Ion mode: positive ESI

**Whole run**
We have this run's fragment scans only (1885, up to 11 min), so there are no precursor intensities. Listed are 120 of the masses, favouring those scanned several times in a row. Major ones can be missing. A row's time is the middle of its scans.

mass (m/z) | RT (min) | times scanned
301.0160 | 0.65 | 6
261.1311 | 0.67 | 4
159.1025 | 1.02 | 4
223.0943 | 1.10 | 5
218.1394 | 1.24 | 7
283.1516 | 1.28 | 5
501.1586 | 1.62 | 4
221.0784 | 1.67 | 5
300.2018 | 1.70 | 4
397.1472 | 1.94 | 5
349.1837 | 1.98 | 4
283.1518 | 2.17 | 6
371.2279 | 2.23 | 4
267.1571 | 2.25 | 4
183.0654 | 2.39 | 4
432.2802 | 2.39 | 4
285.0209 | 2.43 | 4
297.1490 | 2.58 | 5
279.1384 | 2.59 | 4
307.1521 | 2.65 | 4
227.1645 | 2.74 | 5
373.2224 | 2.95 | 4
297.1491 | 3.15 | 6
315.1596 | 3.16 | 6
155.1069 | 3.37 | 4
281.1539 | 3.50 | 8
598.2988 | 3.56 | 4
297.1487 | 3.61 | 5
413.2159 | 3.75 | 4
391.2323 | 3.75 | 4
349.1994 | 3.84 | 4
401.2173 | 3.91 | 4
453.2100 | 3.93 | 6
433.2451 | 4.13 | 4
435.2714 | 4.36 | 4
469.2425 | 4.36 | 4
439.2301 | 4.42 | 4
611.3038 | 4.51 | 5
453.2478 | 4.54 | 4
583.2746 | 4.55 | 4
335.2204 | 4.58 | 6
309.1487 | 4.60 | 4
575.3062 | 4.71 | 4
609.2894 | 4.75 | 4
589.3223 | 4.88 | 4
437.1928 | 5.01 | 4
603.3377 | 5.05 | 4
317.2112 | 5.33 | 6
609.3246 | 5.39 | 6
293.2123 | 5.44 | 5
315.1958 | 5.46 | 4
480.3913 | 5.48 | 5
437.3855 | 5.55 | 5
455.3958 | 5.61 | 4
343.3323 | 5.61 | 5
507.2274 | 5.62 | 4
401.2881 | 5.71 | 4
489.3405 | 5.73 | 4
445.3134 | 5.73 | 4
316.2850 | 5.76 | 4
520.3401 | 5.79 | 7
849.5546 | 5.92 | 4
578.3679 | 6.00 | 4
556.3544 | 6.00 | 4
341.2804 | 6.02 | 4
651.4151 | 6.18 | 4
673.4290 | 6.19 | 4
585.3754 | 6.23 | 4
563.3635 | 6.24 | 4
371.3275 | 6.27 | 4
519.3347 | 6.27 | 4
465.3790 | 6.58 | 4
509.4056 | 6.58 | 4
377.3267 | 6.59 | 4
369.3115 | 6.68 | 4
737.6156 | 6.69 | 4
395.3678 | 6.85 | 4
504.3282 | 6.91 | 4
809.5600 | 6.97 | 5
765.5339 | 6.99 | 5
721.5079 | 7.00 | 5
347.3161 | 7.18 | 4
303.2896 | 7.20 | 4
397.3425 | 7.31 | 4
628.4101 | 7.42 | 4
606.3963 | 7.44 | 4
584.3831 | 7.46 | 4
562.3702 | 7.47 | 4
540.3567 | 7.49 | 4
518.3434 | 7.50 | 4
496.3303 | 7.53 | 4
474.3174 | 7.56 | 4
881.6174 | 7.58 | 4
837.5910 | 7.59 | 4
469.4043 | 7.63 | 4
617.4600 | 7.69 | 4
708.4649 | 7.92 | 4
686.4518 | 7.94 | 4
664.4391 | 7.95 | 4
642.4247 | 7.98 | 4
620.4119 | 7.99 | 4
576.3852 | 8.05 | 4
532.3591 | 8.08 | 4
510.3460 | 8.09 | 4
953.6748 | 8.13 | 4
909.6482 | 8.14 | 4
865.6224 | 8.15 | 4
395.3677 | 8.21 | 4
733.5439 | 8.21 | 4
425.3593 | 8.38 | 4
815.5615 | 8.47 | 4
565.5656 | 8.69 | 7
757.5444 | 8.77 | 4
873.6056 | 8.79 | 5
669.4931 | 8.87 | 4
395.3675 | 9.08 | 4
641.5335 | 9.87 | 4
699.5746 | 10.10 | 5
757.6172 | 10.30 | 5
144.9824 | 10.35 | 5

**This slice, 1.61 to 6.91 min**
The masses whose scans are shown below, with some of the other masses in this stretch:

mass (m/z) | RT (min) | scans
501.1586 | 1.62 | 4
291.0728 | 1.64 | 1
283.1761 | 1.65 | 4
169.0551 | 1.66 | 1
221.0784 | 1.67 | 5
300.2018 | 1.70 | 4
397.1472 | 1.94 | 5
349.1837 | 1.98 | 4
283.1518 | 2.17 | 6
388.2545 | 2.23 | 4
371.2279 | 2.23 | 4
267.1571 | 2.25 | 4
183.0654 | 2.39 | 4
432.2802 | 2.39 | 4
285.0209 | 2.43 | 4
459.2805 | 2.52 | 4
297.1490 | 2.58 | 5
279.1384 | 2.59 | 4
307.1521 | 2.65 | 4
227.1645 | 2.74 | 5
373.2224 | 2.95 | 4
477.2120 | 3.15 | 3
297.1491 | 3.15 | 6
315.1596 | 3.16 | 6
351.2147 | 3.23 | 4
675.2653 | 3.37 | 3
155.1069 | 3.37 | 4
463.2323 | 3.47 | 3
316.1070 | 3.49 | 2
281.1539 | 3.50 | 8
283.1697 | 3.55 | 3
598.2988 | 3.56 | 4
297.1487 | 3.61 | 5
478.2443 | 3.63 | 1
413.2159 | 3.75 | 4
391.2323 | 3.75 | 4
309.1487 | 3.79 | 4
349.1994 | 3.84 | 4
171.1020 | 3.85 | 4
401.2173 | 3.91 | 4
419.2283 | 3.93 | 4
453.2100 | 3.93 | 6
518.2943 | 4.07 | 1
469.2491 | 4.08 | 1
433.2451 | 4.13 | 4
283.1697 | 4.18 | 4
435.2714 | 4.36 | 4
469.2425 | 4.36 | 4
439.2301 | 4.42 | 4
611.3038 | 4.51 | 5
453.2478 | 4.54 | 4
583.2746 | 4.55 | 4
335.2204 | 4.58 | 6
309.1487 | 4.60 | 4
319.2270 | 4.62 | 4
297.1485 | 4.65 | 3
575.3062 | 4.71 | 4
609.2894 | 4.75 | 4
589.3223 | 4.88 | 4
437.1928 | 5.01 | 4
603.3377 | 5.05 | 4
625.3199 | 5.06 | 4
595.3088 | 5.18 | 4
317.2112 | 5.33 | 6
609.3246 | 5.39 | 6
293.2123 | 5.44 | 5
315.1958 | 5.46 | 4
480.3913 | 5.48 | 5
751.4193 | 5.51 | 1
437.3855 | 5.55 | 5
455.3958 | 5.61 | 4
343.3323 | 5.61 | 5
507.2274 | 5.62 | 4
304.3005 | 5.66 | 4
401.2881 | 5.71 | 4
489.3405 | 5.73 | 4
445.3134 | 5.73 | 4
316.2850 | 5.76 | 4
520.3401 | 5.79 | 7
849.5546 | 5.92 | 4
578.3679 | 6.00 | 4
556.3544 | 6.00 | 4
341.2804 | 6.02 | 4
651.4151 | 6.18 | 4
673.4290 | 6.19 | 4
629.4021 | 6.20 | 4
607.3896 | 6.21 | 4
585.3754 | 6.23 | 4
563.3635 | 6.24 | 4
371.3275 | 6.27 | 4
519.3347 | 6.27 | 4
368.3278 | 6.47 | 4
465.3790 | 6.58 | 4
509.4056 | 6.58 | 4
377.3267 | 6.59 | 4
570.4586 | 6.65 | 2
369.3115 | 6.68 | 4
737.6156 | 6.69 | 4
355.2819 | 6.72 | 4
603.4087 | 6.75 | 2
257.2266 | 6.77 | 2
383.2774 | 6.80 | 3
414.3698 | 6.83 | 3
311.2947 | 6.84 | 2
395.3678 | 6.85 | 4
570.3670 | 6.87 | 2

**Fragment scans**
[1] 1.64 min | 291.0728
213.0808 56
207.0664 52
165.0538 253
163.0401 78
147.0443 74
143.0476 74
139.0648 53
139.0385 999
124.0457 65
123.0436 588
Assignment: Ranked ion formulas (unconfirmed): C12H11N4O5+, score 0.14.

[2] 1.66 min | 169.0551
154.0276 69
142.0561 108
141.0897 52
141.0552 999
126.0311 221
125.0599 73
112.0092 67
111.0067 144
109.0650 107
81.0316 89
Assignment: Small ions: 109.0650 C7H9O+.

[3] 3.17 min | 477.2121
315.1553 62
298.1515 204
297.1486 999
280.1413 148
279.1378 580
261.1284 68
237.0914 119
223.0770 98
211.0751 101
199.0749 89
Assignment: Likely formula C25H32O9 ([M+H]+, ion C25H33O9+).
Peak assignments: m/z 199.0749 C13H11O2+; m/z 211.0751 C14H11O2+; m/z 237.0914 C16H13O2+; m/z 279.1378 C19H19O2+; m/z 297.1486 C19H21O3+

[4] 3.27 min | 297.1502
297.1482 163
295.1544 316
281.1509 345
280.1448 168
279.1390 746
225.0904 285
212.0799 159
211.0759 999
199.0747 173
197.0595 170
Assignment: Likely formula C19H20O3 ([M+H]+, ion C19H21O3+).
Peak assignments: m/z 197.0595 C13H9O2+; m/z 199.0747 C13H11O2+ (loss of C6H10O); m/z 211.0759 C14H11O2+ (loss of C5H10O); m/z 225.0904 C15H13O2+ (loss of C4H8O); m/z 297.1482 precursor
Possible structures for C19H20O3 [M+H]+ (probability): Acerogenin L, O=C1CCCCc2ccc(cc2)Oc2cc(ccc2O)CC1 0.11; Oc1ccc2cc1Oc1ccc(cc1)CCC(O)CCC=C2 (in silico) 0.05; none of these 0.84

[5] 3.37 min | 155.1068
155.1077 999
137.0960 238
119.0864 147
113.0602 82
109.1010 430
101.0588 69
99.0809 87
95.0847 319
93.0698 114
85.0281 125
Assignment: Likely formula C9H14O2 ([M+H]+, ion C9H15O2+).
Peak assignments: m/z 85.0281 C4H5O2+ (loss of C5H10); m/z 93.0698 C7H9+ (loss of C2H6O2); m/z 95.0847 C7H11+ (loss of C2H4O2); m/z 99.0809 C6H11O+ (loss of C3H4O); m/z 101.0588 C5H9O2+ (loss of C4H6); m/z 109.1010 C8H13+ (loss of CH2O2); m/z 113.0602 C6H9O2+ (loss of C3H6); m/z 137.0960 C9H13O+ (loss of H2O); m/z 155.1077 precursor
Possible structures for C9H14O2 [M+H]+ (probability): 5-pent-1-enyloxolan-2-one, CCCC=CC1CCC(=O)O1 0.14; 5-(3-methylbut-1-enyl)oxolan-2-one, CC(C)C=CC1CCC(=O)O1 0.04; none of these 0.82

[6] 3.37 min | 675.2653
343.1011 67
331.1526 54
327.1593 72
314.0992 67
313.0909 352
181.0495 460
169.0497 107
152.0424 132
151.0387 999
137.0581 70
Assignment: Composition C34H43O14+; not identified further. Likely class: Lignan glycosides.
Peak assignments: m/z 151.0387 C8H7O3+; m/z 169.0497 C8H9O4+; m/z 181.0495 C9H9O4+; m/z 313.0909 C14H17O8+; m/z 327.1593 C20H23O4+; m/z 331.1526 C19H23O5+; m/z 343.1011 C15H19O9+

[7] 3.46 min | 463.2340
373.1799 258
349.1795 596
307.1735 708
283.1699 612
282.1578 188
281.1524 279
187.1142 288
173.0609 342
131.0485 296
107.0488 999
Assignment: Likely formula C25H34O8 ([M+H]+, ion C25H35O8+).
Peak assignments: m/z 107.0488 C7H7O+; m/z 131.0485 C9H7O+; m/z 281.1524 C19H21O2+; m/z 283.1699 C19H23O2+; m/z 307.1735 C14H27O7+; m/z 349.1795 C23H25O3+; m/z 373.1799 C25H25O3+
Possible structures for C25H34O8 [M+H]+ (probability): OCC1OC(OC(CCCCc2ccc(O)cc2)CCc2ccc(O)cc2)C(O)C(O)C1O 0.10; none of these 0.90

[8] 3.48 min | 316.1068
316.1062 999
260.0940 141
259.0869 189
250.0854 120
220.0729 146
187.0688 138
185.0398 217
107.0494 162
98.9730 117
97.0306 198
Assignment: Small ions: 107.0494 C7H7O+.

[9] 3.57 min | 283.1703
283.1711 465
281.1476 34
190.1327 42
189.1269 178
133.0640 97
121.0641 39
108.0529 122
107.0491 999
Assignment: Composition C19H23O2+; not identified further.
Peak assignments: m/z 107.0491 C7H7O+; m/z 133.0640 C9H9O+; m/z 189.1269 C13H17O+ (loss of C6H6O); m/z 283.1711 precursor
Possible structures for C19H24O3 [M+H-H2O]+ (probability): Centrolobol, Oc1ccc(CCCCC(O)CCc2ccc(O)cc2)cc1 0.10; none of these 0.90

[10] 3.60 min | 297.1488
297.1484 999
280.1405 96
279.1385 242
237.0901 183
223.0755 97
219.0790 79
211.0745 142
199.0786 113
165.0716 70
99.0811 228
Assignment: Likely formula C19H20O3 ([M+H]+, ion C19H21O3+).
Peak assignments: m/z 99.0811 C6H11O+; m/z 211.0745 C14H11O2+ (loss of C5H10O); m/z 219.0790 C16H11O+; m/z 223.0755 C15H11O2+ (loss of C4H10O); m/z 237.0901 C16H13O2+ (loss of C3H8O); m/z 279.1385 C19H19O2+ (loss of H2O); m/z 297.1484 precursor

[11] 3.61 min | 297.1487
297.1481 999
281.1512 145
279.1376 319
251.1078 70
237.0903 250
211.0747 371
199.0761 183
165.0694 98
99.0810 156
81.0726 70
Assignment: Likely formula C19H20O3 ([M+H]+, ion C19H21O3+).
Peak assignments: m/z 99.0810 C6H11O+; m/z 165.0694 C13H9+; m/z 211.0747 C14H11O2+ (loss of C5H10O); m/z 237.0903 C16H13O2+ (loss of C3H8O); m/z 279.1376 C19H19O2+ (loss of H2O); m/z 297.1481 precursor

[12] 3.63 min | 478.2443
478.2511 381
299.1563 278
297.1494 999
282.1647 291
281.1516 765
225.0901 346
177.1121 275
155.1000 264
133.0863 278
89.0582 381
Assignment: Best ion formula, uncertain: C25H36NO8+. This scan alone may not settle the call.

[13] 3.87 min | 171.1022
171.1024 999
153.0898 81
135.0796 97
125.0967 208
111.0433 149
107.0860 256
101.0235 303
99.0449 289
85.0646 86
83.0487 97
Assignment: Likely formula C9H14O3 ([M+H]+, ion C9H15O3+).
Peak assignments: m/z 83.0487 C5H7O+ (loss of C4H8O2); m/z 85.0646 C5H9O+ (loss of C4H6O2); m/z 99.0449 C5H7O2+ (loss of C4H8O); m/z 101.0235 C4H5O3+ (loss of C5H10); m/z 107.0860 C8H11+ (loss of CH2O2 + H2O); m/z 111.0433 C6H7O2+ (loss of C3H8O); m/z 125.0967 C8H13O+ (loss of CH2O2); m/z 135.0796 C9H11O+ (loss of 2 H2O); m/z 153.0898 C9H13O2+ (loss of H2O); m/z 171.1024 precursor

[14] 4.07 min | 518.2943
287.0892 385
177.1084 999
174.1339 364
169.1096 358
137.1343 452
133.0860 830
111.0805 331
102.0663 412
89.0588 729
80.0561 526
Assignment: Small ions: 174.1339 C6H16N5O+, 133.0860 C6H13O3+, 111.0805 C7H11O+, 89.0588 C4H9O2+. Commonly read as 133.0860 (polyethylene glycol unit), 89.0588 (polyethylene glycol unit), though other structures fit.

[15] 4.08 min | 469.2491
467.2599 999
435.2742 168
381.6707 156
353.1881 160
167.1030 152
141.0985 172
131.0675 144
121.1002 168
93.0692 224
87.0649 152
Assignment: Small ions: 93.0692 C7H9+.

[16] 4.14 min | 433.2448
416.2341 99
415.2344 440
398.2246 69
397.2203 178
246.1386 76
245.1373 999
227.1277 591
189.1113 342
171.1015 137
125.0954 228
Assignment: Best ion formula, uncertain: C21H37O9+.
Peak assignments: m/z 125.0954 C8H13O+; m/z 171.1015 C9H15O3+; m/z 189.1113 C9H17O4+; m/z 227.1277 C12H19O4+; m/z 245.1373 C12H21O5+; m/z 397.2203 C21H33O7+ (loss of 2 H2O)

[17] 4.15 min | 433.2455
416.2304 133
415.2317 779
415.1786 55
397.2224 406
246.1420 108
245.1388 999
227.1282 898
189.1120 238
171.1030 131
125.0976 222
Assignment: Best ion formula, uncertain: C21H37O9+.
Peak assignments: m/z 189.1120 C9H17O4+; m/z 227.1282 C12H19O4+; m/z 245.1388 C12H21O5+; m/z 397.2224 C21H33O7+ (loss of 2 H2O); m/z 415.2317 C21H35O8+ (loss of H2O)

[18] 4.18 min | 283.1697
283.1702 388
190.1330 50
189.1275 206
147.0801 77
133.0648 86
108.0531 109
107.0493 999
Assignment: Composition C19H23O2+; not identified further.
Peak assignments: m/z 107.0493 C7H7O+; m/z 133.0648 C9H9O+; m/z 147.0801 C10H11O+; m/z 189.1275 C13H17O+ (loss of C6H6O); m/z 283.1702 precursor
Possible structures for C19H24O3 [M+H-H2O]+ (probability): Centrolobol, Oc1ccc(CCCCC(O)CCc2ccc(O)cc2)cc1 0.10; none of these 0.90

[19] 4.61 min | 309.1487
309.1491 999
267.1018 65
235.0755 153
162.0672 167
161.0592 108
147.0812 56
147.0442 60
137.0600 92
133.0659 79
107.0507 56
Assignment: Composition C20H21O3+; not identified further.
Peak assignments: m/z 137.0600 C8H9O2+; m/z 147.0442 C9H7O2+; m/z 147.0812 C10H11O+; m/z 161.0592 C10H9O2+; m/z 162.0672 C10H10O2+•; m/z 235.0755 C16H11O2+ (loss of C4H10O); m/z 267.1018 C17H15O3+ (loss of C3H6); m/z 309.1491 precursor

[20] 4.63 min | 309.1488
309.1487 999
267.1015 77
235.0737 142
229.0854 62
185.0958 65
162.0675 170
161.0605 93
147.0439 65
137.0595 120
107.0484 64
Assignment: Composition C20H21O3+; not identified further.
Peak assignments: m/z 107.0484 C7H7O+; m/z 137.0595 C8H9O2+; m/z 147.0439 C9H7O2+; m/z 162.0675 C10H10O2+•; m/z 185.0958 C13H13O+; m/z 229.0854 C14H13O3+ (loss of C6H8); m/z 267.1015 C17H15O3+ (loss of C3H6); m/z 309.1487 precursor

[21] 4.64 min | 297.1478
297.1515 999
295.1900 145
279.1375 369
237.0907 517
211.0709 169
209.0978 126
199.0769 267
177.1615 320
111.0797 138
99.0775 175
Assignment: Precursor loses H2O to 279.1375.

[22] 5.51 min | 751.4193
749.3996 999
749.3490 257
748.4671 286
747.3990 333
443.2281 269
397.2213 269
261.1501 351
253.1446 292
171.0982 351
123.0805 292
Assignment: Small ions: 123.0805 C8H11O+.

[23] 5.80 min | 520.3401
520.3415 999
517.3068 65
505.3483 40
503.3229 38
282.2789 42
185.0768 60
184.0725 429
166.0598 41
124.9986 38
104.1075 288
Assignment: Level 3: LPC 18:2 | C26H50NO7P | [M+H]+.
Peak assignments: m/z 104.1075 C5H14NO+; m/z 124.9986 C2H6O4P+; m/z 184.0725 C5H15NO4P+; m/z 282.2789 C18H36NO+; m/z 520.3415 precursor

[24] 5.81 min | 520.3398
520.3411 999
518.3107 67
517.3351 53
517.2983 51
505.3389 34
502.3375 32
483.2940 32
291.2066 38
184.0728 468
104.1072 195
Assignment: Lipid: LPC 18:2 (C26H50NO7P, [M+H]+). Double-bond position and branching are not determined.
Peak assignments: m/z 104.1072 C5H14NO+; m/z 184.0728 C5H15NO4P+; m/z 291.2066 C15H32O3P+; m/z 520.3411 precursor

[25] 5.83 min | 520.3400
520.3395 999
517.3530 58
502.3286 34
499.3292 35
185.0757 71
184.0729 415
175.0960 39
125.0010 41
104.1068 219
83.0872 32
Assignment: [M+H]+ of LPC 18:2, C26H50NO7P (rule-based lipid annotation).
Peak assignments: m/z 104.1068 C5H14NO+; m/z 175.0960 C8H15O4+; m/z 184.0729 C5H15NO4P+; m/z 502.3286 C26H49NO6P+ (loss of H2O); m/z 520.3395 precursor

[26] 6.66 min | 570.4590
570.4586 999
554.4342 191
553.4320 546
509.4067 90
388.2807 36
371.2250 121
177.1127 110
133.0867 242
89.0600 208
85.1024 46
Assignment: Composition C29H64NO9+; not identified further. This scan alone may not settle the call.
Peak assignments: m/z 89.0600 C4H9O2+; m/z 133.0867 C6H13O3+; m/z 177.1127 C8H17O4+; m/z 553.4320 C29H61O9+ (loss of NH3); m/z 570.4586 precursor
Possible structures for C29H60O9 [M+NH4]+ (probability): CCCCCCCCCCCCCOCCOCCOCCOCCOCCOCCOCCOCCO 0.19; none of these 0.81

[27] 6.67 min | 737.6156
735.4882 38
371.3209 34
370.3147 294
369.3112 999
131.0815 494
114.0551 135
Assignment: Best ion formula, uncertain: C42H81N4O6+.
Peak assignments: m/z 114.0551 C5H8NO2+; m/z 131.0815 C5H11N2O2+; m/z 369.3112 C21H41N2O3+

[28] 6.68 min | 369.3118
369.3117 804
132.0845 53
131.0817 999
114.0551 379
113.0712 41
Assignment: Likely formula C21H40N2O3 ([M+H]+, ion C21H41N2O3+).
Peak assignments: m/z 113.0712 C5H9N2O+; m/z 114.0551 C5H8NO2+; m/z 131.0817 C5H11N2O2+; m/z 369.3117 precursor
Possible structures for C21H40N2O3 [M+H]+ (probability): CCCCCCCCCCCCCCCC(=O)NCCN1CCOC1=O (in silico) 0.19; none of these 0.81

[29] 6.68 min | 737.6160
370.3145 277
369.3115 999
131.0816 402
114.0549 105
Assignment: Comes out with scan 28, and together they fit one molecule, C21H40N2O3, as [M+H]+ there and [2M+H]+ here. So this ion is probably C42H81N4O6+.
Peak assignments: m/z 114.0549 C5H8NO2+; m/z 131.0816 C5H11N2O2+; m/z 369.3115 C21H41N2O3+

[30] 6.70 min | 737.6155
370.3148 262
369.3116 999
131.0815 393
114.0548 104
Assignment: Comes out with scan 28, and the two masses fit one molecule, C21H40N2O3, as [M+H]+ there and [2M+H]+ here. The ion is then C42H81N4O6+.
Peak assignments: m/z 114.0548 C5H8NO2+; m/z 131.0815 C5H11N2O2+; m/z 369.3116 C21H41N2O3+

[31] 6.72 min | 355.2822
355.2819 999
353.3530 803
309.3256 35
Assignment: Best ion formula, uncertain: C21H39O4+. This scan alone may not settle the call.

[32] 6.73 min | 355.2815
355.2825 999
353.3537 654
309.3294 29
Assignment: Composition C19H40NaO4+; not identified further. This ion alone may not settle the call.

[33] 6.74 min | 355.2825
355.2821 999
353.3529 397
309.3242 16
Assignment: Best ion formula, uncertain: C21H39O4+. This scan alone may not settle the call.

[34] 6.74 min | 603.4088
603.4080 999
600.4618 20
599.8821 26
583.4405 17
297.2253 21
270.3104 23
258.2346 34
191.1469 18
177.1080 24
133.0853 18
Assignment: Composition C30H60NaO10+; not identified further. This ion alone may not settle the call.

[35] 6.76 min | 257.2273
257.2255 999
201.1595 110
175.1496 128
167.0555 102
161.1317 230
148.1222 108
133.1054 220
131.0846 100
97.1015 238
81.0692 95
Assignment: Best ion formula, uncertain: C19H29+. This scan alone may not settle the call.

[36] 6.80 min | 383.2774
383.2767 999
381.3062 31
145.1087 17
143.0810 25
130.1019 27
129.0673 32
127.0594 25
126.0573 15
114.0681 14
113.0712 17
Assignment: Small ions: 143.0810 C6H11N2O2+, 113.0712 C5H9N2O+.

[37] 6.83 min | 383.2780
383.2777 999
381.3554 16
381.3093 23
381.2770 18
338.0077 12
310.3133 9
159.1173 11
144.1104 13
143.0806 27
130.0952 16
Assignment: Small ions: 143.0806 C6H11N2O2+.

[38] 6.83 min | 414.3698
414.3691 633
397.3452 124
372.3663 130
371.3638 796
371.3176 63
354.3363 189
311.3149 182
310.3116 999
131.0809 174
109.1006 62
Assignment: Composition C23H48N3O3+; not identified further. This scan alone may not settle the call.

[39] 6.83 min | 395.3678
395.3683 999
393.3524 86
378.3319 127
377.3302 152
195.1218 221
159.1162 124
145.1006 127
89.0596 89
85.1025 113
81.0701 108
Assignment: Composition C29H47+; not identified further. This scan alone may not settle the call.

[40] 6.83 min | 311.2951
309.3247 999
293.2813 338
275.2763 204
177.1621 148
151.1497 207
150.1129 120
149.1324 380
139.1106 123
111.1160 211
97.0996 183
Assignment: Best ion formula, uncertain: C20H39O2+.

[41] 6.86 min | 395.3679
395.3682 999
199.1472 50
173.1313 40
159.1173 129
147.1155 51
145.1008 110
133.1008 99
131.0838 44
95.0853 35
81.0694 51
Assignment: Best ion formula, uncertain: C29H47+.
Peak assignments: m/z 81.0694 C6H9+; m/z 95.0853 C7H11+; m/z 133.1008 C10H13+; m/z 145.1008 C11H13+; m/z 159.1173 C12H15+; m/z 173.1313 C13H17+; m/z 199.1472 C15H19+; m/z 395.3682 precursor
Possible structures (probability): Ikshusterol, CCC(CCC(C)C1CCC2C3C(O)C=C4CC(O)CCC4(C)C3CCC12C)C(C)C as [M+H-2H2O]+ 0.19; Stigmast-4-ene-3,6-diol, CCC(CCC(C)C1CCC2C3CC(O)C4=CC(O)CCC4(C)C3CCC12C)C(C)C as [M+H-2H2O]+ 0.04; CCC(CCC(C)C1CCC2C3C=CC4=CC=CCC4(C)C3CCC12C)C(C)C as [M+H]+ 0.04; none of these 0.73

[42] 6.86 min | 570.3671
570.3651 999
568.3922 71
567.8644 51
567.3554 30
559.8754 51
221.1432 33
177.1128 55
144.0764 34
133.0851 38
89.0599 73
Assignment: Small ions: 144.0764 C5H10N3O2+, 89.0599 C4H9O2+. Commonly read as 89.0599 (polyethylene glycol unit), though other structures fit.

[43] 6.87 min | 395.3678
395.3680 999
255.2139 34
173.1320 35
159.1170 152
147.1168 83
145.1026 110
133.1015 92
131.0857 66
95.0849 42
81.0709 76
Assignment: Composition C29H47+; not identified further. This scan alone may not settle the call.

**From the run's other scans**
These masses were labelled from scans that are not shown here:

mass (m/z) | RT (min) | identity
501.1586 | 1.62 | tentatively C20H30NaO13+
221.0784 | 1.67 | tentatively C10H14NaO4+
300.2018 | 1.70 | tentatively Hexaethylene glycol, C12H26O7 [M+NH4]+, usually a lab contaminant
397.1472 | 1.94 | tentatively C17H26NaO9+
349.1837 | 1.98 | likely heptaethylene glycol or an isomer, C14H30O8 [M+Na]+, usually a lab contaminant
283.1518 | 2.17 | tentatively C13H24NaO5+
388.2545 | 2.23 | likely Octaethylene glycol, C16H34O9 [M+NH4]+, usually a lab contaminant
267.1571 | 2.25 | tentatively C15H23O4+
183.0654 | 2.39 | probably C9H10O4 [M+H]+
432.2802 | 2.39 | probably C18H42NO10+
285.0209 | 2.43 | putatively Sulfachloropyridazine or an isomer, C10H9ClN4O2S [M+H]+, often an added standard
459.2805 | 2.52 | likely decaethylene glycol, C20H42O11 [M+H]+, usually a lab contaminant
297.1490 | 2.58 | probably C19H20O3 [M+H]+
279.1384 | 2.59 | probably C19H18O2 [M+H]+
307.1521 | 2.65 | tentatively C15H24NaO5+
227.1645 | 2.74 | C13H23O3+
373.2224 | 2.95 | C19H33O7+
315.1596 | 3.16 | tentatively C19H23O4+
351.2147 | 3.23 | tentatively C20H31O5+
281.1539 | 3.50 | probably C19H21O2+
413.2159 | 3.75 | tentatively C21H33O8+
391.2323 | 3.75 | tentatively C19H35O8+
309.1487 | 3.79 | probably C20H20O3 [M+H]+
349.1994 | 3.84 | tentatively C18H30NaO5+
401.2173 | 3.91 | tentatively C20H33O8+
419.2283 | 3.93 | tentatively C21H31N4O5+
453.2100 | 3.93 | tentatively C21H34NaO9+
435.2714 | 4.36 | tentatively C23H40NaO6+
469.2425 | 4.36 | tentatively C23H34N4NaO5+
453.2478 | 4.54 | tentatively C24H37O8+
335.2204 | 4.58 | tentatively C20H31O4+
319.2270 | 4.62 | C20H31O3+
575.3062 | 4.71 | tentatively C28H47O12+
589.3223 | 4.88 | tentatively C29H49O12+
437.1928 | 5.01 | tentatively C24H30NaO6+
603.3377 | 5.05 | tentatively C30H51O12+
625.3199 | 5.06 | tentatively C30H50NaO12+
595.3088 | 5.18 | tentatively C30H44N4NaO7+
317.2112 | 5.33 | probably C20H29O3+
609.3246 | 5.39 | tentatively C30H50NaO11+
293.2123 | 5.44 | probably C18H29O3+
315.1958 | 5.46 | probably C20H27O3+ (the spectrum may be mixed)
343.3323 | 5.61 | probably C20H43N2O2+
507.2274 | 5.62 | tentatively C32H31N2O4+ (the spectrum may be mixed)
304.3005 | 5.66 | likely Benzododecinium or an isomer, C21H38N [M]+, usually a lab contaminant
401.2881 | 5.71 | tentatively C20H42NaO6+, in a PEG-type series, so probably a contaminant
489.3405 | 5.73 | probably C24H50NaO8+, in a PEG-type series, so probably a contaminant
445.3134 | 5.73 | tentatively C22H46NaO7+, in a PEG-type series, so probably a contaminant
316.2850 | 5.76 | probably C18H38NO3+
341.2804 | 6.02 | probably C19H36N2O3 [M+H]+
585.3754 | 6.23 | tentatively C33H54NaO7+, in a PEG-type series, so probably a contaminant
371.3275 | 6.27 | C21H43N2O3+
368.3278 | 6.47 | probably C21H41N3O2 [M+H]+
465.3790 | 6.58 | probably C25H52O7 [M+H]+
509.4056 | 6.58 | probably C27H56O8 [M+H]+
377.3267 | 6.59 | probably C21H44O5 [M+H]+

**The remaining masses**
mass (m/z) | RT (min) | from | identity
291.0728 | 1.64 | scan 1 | no label
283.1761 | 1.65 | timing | probably [M+H]+ of the molecule that gives 300.2018 (tentatively Hexaethylene glycol), usually a lab contaminant
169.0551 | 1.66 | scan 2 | no label
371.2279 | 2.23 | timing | probably [M+H]+ of the molecule that gives 388.2545 (likely Octaethylene glycol), usually a lab contaminant
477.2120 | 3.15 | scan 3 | probably C25H32O9 [M+H]+
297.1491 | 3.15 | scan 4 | probably C19H20O3 [M+H]+
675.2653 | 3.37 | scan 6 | C34H43O14+
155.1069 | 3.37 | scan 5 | probably C9H14O2 [M+H]+
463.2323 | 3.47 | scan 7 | probably C25H34O8 [M+H]+
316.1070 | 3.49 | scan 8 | no label
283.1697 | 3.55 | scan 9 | C19H23O2+
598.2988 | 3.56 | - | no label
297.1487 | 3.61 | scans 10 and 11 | probably C19H20O3 [M+H]+
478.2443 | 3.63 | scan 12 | tentatively C25H36NO8+
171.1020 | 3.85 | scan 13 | probably C9H14O3 [M+H]+
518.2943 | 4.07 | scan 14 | no label
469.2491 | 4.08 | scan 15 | no label
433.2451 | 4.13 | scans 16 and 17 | tentatively C21H37O9+
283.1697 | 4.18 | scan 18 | C19H23O2+
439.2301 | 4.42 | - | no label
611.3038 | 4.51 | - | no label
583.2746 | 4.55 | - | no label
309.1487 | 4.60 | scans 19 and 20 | C20H21O3+
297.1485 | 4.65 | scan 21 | no label
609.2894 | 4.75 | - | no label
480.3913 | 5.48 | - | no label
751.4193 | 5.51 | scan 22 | no label
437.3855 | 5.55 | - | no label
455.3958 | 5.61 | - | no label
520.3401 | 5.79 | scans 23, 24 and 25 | LPC 18:2, C26H50NO7P [M+H]+
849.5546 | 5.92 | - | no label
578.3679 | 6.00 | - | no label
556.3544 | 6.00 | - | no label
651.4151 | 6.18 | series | likely an ethoxylated polymer, in a series with steps of C2H4O
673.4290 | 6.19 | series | likely an ethoxylated polymer, in a series with steps of C2H4O
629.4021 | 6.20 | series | likely an ethoxylated polymer, in a series with steps of C2H4O
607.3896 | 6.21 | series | likely an ethoxylated polymer, in a series with steps of C2H4O
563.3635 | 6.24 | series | likely an ethoxylated polymer, in a series with steps of C2H4O
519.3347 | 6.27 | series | likely an ethoxylated polymer, in a series with steps of C2H4O
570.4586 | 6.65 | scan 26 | probably C29H64NO9+
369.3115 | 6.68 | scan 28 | probably C21H40N2O3 [M+H]+
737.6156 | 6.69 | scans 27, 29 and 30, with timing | probably [2M+H]+ of the molecule that gives 369.3115 (C21H40N2O3)
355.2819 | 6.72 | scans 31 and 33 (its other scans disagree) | tentatively C21H39O4+
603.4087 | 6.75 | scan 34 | probably C30H60NaO10+
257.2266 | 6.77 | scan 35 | tentatively C19H29+
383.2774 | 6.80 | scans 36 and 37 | no label
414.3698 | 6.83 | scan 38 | probably C23H48N3O3+
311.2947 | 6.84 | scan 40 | tentatively C20H39O2+
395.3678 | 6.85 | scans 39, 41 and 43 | probably C29H47+
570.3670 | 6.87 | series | likely an ethoxylated polymer, in a series with steps of C2H4O

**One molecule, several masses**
- At 1.70 min, 2 masses probably come from one molecule, tentatively Hexaethylene glycol (C12H26O7), usually a lab contaminant: 300.2018 [M+NH4]+ and 283.1761 [M+H]+.
- At 2.23 min, 2 masses probably come from one molecule, likely Octaethylene glycol (C16H34O9), usually a lab contaminant: 388.2545 [M+NH4]+ and 371.2279 [M+H]+.
- At 6.68 min, 2 masses probably come from one molecule, C21H40N2O3: 369.3115 [M+H]+ and 737.6156 [2M+H]+.